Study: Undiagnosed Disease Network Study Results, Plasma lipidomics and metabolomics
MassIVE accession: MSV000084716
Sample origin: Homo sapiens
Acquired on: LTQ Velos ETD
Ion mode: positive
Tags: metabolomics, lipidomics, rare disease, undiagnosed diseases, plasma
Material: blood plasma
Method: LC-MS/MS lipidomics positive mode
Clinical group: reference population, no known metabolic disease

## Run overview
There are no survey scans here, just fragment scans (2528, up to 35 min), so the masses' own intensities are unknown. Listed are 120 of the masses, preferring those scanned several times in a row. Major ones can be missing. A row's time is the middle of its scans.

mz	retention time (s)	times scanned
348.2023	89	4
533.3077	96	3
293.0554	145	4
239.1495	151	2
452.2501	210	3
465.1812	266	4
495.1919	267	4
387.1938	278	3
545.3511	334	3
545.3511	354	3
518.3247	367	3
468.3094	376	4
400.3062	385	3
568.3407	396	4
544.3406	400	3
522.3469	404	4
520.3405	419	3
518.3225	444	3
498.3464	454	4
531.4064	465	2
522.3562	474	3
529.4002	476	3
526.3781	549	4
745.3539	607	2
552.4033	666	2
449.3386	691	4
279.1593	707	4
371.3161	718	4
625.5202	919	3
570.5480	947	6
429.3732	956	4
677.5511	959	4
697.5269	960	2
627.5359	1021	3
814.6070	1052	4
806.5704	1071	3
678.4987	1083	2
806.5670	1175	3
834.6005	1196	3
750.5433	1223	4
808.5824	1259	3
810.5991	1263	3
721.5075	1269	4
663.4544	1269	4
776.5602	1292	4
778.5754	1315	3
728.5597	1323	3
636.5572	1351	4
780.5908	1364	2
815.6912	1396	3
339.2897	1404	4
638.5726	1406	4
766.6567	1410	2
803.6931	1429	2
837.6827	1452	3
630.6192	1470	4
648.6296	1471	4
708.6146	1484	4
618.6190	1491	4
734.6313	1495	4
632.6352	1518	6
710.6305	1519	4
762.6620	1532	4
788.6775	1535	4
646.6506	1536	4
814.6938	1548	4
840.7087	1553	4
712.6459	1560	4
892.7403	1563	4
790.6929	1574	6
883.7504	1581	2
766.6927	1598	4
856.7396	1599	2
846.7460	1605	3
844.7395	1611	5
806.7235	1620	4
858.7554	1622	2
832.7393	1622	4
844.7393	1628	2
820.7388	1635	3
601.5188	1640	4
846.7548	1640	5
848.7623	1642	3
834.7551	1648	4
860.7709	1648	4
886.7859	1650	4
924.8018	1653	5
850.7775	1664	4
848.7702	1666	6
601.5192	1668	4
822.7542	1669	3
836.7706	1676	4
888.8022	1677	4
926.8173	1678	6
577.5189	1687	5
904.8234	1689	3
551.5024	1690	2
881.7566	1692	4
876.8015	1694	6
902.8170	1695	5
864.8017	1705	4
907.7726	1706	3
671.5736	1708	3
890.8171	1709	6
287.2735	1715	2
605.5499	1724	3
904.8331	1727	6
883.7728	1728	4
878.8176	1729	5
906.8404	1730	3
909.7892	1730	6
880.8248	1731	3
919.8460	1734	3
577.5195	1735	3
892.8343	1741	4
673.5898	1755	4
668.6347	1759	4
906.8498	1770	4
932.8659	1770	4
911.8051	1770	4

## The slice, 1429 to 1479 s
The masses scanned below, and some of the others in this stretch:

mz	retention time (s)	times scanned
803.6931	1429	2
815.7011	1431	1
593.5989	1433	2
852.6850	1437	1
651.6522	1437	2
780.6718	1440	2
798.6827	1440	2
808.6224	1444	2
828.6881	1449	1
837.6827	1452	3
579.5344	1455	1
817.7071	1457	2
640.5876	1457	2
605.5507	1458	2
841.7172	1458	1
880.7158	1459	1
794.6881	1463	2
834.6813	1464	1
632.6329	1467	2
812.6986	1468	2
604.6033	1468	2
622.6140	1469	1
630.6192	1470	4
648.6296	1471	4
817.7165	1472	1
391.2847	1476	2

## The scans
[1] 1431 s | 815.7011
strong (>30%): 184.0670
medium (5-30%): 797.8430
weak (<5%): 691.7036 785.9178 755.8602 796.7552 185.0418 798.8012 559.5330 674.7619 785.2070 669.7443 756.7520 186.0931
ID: Ion formula probably C47H96N2O6P+. Much of the strong signal is not assigned to this ion.

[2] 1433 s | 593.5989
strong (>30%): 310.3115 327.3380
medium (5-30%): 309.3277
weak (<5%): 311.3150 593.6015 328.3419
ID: Likely CCCCCCCCCCCCCCCCCC(=O)NCCNC(=O)CCCCCCCCCCCCCCCCC or a close isomer (C38H76N2O2, [M+H]+). Confidence 0.75. Likely class: Fatty Acyls.
Fragment ions: 309.3277 = C20H41N2+ | 310.3115 = C20H40NO+ | 327.3380 = C20H43N2O+ | 593.6015 = precursor

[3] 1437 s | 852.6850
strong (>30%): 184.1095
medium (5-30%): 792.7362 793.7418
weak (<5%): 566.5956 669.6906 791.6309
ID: Likely the lipid PC O-42:4 (C50H94NO7P, [M+H]+). This scan alone may not settle the call. Confidence 0.74.
Fragment ions: 184.1095 = C6H19NO3P+

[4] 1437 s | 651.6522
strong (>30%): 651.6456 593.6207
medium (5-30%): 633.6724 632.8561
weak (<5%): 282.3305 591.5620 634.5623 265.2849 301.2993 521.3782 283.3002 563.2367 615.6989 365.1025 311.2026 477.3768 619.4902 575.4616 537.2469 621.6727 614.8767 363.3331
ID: Reads as inorganic or metal-containing ion. This scan alone may not settle the call. Confidence 0.78.

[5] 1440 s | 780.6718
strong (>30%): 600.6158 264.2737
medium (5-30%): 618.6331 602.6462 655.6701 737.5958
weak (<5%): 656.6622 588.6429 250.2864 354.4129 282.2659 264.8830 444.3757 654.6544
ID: Ion formula probably C47H90NO7+.

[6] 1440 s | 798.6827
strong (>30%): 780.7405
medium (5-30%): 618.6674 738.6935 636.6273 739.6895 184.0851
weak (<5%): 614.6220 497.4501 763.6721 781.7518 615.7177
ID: The ion is C47H92NO8+. This scan alone may not settle the call. Much of the strong signal is not assigned to this ion.

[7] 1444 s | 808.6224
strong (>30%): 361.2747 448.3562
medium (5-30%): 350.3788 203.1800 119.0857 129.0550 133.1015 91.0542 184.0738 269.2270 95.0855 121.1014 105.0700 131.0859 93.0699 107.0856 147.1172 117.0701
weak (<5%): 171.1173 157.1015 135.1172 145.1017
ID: The ion is C47H87NO7P+. Confidence 0.99. Likely class: Glycerophospholipids.
Fragment ions: 91.0542 = C7H7+ | 93.0699 = C7H9+ | 95.0855 = C7H11+ | 105.0700 = C8H9+ | 107.0856 = C8H11+ | 117.0701 = C9H9+ | 119.0857 = C9H11+ | 121.1014 = C9H13+ | 129.0550 = C6H9O3+ | 131.0859 = C10H11+ | 133.1015 = C10H13+ | 135.1172 = C10H15+ | 145.1017 = C11H13+ | 147.1172 = C11H15+ | 157.1015 = C12H13+ | 171.1173 = C13H15+ | 184.0738 = C5H15NO4P+ | 203.1800 = C15H23+ | 269.2270 = C20H29+ | 350.3788 = C24H48N+ | 361.2747 = C23H37O3+ | 448.3562 = C24H51NO4P+

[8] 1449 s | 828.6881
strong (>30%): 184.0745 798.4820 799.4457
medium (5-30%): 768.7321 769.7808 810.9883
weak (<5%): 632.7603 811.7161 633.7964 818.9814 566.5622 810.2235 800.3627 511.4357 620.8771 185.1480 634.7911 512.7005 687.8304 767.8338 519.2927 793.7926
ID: ether phosphatidylcholine; PC O-40:2; C48H94NO7P; [M+H]+.
Fragment ions: 184.0745 = C5H15NO4P+

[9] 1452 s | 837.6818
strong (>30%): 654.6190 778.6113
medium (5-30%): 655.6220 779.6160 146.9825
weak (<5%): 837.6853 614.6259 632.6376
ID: C47H95N2NaO6P+; most likely C47H95N2O6P as [M+Na]+. No structure assigned. Confidence 0.99.
Fragment ions: 146.9825 = C2H5NaO4P+ | 778.6113 = C44H86NNaO6P+ | 837.6853 = precursor

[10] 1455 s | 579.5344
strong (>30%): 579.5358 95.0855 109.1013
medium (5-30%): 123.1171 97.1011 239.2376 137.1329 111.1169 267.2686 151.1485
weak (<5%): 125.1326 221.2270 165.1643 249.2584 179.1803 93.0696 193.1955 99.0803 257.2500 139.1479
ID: Ion formula probably C37H71O4+.
Fragment ions: 95.0855 = C7H11+ | 97.1011 = C7H13+ | 109.1013 = C8H13+ | 111.1169 = C8H15+ | 123.1171 = C9H15+ | 125.1326 = C9H17+ | 137.1329 = C10H17+ | 151.1485 = C11H19+ | 165.1643 = C12H21+ | 221.2270 = C16H29+ | 239.2376 = C16H31O+ | 249.2584 = C18H33+ | 267.2686 = C18H35O+ | 579.5358 = precursor

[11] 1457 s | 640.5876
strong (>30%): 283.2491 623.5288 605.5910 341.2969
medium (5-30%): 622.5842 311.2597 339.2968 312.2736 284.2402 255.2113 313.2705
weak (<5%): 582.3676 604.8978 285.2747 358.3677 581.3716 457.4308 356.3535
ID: Ion formula probably C39H78NO5+. This scan alone may not settle the call.

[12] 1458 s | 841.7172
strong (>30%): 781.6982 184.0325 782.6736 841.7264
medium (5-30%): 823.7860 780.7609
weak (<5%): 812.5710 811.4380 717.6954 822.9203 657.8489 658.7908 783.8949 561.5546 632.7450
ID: Ion formula probably C49H98N2O6P+. This scan alone may not settle the call.

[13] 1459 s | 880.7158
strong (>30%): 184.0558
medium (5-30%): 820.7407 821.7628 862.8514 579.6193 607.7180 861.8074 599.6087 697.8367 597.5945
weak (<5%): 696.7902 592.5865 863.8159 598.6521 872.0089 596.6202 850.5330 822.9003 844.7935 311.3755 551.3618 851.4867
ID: Ion formula probably C52H99NO7P+. This scan alone may not settle the call.

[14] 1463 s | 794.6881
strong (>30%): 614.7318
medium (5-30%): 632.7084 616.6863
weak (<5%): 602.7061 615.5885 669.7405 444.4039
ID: Ion formula probably C48H92NO7+. This scan alone may not settle the call. Much of the strong signal is not assigned to this ion.

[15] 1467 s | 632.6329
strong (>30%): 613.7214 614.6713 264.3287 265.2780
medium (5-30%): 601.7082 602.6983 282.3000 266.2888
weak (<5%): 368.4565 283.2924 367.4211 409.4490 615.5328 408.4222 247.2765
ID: Reads as inorganic or metal-containing ion. Confidence 0.80.

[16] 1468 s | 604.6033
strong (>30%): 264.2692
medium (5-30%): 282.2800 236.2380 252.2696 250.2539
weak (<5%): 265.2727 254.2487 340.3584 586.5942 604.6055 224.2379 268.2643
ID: The fragments point to ceramide: Cer 18:1;O2/22:0, C40H79NO3, [M+H-H2O]+.
Fragment ions: 236.2380 = C16H30N+ | 250.2539 = C17H32N+ | 252.2696 = C17H34N+ | 264.2692 = C18H34N+ | 282.2800 = C18H36NO+ | 604.6055 = precursor

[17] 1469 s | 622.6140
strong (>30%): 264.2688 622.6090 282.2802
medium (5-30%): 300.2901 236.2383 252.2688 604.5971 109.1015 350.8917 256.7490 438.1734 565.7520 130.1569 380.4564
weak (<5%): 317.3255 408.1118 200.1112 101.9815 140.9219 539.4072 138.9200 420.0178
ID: Appears at about the same time as scan 16, and together they fit one molecule, C40H79NO3, as [M+H-H2O]+ there and [M+H]+ here. ceramide; Cer 18:1;O2/22:0; C40H79NO3; [M+H]+. Double-bond positions are not determined.
Fragment ions: 109.1015 = C8H13+ | 236.2383 = C16H30N+ | 252.2688 = C17H34N+ | 264.2688 = C18H34N+ | 282.2802 = C18H36NO+ | 300.2901 = C18H38NO2+ | 622.6090 = precursor

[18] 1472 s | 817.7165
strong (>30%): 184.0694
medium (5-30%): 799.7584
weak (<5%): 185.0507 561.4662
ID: Ion formula probably C47H98N2O6P+.

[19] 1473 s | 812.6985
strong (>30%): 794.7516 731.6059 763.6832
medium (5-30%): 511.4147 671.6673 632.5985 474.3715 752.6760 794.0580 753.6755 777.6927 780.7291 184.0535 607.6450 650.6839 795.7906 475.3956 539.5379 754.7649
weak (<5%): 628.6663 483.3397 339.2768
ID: Ion formula probably C48H94NO8+.

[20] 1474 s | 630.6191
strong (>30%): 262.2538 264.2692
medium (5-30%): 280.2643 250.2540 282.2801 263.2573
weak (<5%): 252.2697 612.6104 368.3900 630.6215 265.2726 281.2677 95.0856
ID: The ion is C42H80NO2+. Confidence 1.00. Likely class: Fatty Acyls.
Fragment ions: 250.2540 = C17H32N+ | 252.2697 = C17H34N+ | 262.2538 = C18H32N+ | 264.2692 = C18H34N+ | 280.2643 = C18H34NO+ | 282.2801 = C18H36NO+ | 630.6215 = precursor

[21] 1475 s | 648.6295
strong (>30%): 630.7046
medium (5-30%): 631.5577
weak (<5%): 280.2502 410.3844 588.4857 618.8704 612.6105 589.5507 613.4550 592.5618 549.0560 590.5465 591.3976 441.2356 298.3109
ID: Ion formula probably C42H82NO3+. This ion alone may not settle the call.

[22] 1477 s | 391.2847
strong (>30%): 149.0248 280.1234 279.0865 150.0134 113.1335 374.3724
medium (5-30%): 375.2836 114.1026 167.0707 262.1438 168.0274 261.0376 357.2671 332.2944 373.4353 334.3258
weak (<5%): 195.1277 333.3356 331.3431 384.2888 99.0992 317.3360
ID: C24H39O4+; most likely C24H38O4 as [M+H]+. No structure assigned. Much of the strong signal is not assigned to this ion.

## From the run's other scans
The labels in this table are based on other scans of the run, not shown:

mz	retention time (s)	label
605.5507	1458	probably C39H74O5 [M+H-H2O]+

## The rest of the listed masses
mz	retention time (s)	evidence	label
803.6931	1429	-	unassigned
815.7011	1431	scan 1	tentatively C47H96N2O6P+ (the spectrum may be mixed)
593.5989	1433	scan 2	likely CCCCCCCCCCCCCCCCCC(=O)NCCNC(=O)CCCCCCCCCCCCCCCCC or an isomer, C38H76N2O2 [M+H]+, usually a lab contaminant
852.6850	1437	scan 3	likely PC O-42:4, C50H94NO7P [M+H]+
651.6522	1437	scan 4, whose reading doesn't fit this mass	unassigned
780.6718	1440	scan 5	tentatively C47H90NO7+
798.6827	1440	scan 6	probably C47H92NO8+ (the spectrum may be mixed)
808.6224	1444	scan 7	C47H87NO7P+
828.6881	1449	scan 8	PC O-40:2, C48H94NO7P [M+H]+
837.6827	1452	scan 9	probably C47H95N2O6P [M+Na]+
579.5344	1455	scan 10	tentatively C37H71O4+
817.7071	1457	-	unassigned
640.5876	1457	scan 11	tentatively C39H78NO5+
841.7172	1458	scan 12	tentatively C49H98N2O6P+
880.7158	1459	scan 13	tentatively C52H99NO7P+
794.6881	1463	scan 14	tentatively C48H92NO7+ (the spectrum may be mixed)
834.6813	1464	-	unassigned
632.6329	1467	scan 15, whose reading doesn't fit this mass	unassigned
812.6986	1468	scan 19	tentatively C48H94NO8+
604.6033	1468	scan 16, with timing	probably [M+H-H2O]+ of the molecule that gives 622.6140 (Cer 18:1;O2/22:0)
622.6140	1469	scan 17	Cer 18:1;O2/22:0, C40H79NO3 [M+H]+
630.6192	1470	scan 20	C42H80NO2+
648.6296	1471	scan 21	tentatively C42H82NO3+
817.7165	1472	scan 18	tentatively C47H98N2O6P+
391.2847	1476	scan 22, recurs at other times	probably C24H38O4 [M+H]+ (the spectrum may be mixed) (perhaps background, or a peak's tail)

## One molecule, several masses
- At 1469 s, 2 masses probably come from one molecule, Cer 18:1;O2/22:0 (C40H79NO3): 622.6140 [M+H]+ and 604.6033 [M+H-H2O]+.